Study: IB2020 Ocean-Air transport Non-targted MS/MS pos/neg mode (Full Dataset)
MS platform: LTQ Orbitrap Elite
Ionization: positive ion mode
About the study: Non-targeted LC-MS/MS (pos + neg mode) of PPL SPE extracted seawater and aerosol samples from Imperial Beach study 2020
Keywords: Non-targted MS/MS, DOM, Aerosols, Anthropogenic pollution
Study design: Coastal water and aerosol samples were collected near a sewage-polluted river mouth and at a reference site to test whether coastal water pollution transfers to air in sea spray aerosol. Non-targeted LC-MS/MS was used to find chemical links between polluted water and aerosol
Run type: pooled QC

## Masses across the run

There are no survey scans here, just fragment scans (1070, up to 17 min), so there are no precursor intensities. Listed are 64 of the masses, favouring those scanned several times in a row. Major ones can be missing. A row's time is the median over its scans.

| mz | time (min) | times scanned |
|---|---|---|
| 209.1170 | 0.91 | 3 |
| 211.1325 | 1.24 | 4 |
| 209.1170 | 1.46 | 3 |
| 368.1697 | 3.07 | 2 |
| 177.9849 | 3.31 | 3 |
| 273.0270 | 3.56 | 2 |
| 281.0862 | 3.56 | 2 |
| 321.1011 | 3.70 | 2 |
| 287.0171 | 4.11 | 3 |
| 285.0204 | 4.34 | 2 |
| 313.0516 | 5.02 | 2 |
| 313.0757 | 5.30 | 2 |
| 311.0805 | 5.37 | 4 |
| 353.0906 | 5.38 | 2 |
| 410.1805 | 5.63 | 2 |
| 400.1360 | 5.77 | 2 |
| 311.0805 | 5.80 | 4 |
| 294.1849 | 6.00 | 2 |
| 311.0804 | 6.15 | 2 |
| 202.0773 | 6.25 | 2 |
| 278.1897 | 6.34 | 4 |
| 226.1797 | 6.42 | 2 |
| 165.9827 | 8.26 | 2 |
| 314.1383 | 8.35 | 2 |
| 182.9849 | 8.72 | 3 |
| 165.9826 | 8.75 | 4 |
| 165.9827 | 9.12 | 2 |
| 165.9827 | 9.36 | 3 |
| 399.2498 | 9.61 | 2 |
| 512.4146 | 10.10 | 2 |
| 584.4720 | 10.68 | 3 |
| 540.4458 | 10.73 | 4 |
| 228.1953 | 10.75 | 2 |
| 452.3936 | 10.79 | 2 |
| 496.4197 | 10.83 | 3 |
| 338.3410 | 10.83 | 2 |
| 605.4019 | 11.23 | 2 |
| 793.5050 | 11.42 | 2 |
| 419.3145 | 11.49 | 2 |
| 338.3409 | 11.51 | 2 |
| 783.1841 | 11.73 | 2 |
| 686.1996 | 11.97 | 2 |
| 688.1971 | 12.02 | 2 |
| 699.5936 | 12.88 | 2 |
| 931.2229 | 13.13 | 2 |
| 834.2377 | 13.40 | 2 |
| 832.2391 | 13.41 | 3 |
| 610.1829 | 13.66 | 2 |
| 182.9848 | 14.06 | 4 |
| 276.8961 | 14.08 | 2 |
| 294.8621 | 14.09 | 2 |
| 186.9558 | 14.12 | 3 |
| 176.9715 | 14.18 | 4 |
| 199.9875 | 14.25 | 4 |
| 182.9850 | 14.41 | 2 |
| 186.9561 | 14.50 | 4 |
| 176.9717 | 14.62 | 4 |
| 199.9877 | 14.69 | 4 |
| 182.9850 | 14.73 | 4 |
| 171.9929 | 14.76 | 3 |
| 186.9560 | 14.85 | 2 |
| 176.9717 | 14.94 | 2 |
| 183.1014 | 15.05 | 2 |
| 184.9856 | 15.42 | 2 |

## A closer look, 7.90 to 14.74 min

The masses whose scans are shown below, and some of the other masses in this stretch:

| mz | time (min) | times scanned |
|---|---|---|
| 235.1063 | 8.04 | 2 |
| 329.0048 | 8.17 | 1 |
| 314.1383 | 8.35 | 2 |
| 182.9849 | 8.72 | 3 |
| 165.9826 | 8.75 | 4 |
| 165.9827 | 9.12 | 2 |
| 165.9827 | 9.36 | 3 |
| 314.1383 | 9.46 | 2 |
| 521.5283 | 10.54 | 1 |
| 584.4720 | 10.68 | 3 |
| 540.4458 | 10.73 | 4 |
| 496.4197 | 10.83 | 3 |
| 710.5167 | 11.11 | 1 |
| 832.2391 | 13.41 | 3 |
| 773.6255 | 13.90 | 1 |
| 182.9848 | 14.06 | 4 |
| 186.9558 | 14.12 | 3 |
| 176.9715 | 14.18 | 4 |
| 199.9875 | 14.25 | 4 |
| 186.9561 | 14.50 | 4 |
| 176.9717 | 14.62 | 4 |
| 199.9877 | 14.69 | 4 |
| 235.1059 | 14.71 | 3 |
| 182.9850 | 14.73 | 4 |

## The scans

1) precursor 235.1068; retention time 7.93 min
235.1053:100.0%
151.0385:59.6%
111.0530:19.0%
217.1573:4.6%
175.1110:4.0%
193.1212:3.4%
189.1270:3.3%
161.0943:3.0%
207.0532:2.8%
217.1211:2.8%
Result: Best ion formula, uncertain: C12H15N2O3+. This scan alone may not settle the call. (p = 0.69)

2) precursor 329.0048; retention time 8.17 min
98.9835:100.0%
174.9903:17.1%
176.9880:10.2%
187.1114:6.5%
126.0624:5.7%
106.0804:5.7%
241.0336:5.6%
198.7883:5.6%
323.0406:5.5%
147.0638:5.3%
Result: Fragments: 176.9880 C6H6KN2S+, 174.9903 C6H4KN2O2+, 147.0638 C6H11O4+, 98.9835 C2H4KO2+. Ion C10H14KN2O4S2+, likely [M+K]+ of C10H14N2O4S2; structure open. (p = 0.97) Class: Benzene and substituted derivatives.

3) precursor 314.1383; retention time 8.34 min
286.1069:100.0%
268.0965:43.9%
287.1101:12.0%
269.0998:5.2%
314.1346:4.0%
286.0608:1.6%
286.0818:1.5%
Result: Fragment formulas: 286.1069 C16H16NO4+, 268.0965 C16H14NO3+. [M+H]+ of C18H19NO4: Coumarin 314, CCOC(=O)c1cc2cc3c4c(c2oc1=O)CCCN4CCC3. (p = 0.92). Class: Coumarins and derivatives.
Ranked candidates for C18H19NO4 [M+H]+:
Coumarin 314, CCOC(=O)c1cc2cc3c4c(c2oc1=O)CCCN4CCC3: 0.92
none of these: 0.08

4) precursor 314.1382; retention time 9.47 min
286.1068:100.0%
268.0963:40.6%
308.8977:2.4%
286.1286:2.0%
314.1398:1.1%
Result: Assigned ions: 286.1068 C16H16NO4+, 268.0963 C16H14NO3+. [M+H]+ of C18H19NO4: Coumarin 314, CCOC(=O)c1cc2cc3c4c(c2oc1=O)CCCN4CCC3. (p = 0.94). Class: Coumarins and derivatives.
Ranked candidates for C18H19NO4 [M+H]+:
Coumarin 314, CCOC(=O)c1cc2cc3c4c(c2oc1=O)CCCN4CCC3: 0.94
none of these: 0.06

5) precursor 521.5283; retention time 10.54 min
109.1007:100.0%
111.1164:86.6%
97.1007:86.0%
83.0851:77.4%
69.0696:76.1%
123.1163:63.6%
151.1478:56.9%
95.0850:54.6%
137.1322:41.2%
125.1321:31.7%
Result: Assigned ions: 111.1164 C8H15+, 109.1007 C8H13+, 97.1007 C7H13+. Best ion formula, uncertain: C35H69O2+. (p = 0.56)

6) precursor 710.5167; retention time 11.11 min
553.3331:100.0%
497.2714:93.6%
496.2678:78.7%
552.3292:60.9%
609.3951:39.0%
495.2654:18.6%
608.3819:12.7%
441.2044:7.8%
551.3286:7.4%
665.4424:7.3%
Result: Formula candidates: C40H72NO9+, score 0.30.

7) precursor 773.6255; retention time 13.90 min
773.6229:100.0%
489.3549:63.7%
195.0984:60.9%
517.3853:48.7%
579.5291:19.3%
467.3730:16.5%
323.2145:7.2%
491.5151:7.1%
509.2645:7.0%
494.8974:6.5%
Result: Ion C46H86NaO7+, likely [M+Na]+ of C46H86O7; structure open. (p = 0.75) Class: Glycerolipids.

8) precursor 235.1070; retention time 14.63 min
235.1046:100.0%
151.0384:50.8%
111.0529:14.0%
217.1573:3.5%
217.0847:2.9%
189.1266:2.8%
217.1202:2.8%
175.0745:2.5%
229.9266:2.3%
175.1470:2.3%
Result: Formula candidates: C12H15N2O3+, score 0.12.

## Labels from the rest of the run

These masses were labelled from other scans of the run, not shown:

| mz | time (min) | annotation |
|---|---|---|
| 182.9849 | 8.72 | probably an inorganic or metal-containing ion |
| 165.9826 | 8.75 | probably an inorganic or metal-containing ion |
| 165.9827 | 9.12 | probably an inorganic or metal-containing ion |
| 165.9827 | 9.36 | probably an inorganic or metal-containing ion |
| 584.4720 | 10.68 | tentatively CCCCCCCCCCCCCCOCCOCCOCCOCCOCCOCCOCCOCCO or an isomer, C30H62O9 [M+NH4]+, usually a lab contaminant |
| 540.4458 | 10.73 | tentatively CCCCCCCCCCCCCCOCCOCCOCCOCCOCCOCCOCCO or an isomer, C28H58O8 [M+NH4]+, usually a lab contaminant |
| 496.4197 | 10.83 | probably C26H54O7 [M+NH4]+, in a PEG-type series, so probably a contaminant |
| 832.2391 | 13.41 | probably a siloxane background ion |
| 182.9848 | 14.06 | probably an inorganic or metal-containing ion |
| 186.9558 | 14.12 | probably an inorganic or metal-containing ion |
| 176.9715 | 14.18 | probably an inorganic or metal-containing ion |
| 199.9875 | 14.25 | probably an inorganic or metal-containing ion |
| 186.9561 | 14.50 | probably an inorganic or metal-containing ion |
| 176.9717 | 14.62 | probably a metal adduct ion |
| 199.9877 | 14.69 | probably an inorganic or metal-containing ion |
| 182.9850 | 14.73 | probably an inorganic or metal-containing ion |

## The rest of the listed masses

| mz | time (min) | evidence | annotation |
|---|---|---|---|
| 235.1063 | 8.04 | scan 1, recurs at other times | tentatively C12H15N2O3+ (perhaps background, or a peak's tail) |
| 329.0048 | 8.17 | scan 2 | probably C10H14N2O4S2 [M+K]+ |
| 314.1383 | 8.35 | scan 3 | Coumarin 314, C18H19NO4 [M+H]+, usually a lab contaminant |
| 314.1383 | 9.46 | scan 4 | Coumarin 314, C18H19NO4 [M+H]+, usually a lab contaminant |
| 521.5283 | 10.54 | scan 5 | tentatively C35H69O2+ |
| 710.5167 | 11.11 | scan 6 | unknown |
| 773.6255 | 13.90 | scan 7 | probably C46H86O7 [M+Na]+ |
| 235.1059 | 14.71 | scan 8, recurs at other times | unknown (perhaps background, or a peak's tail) |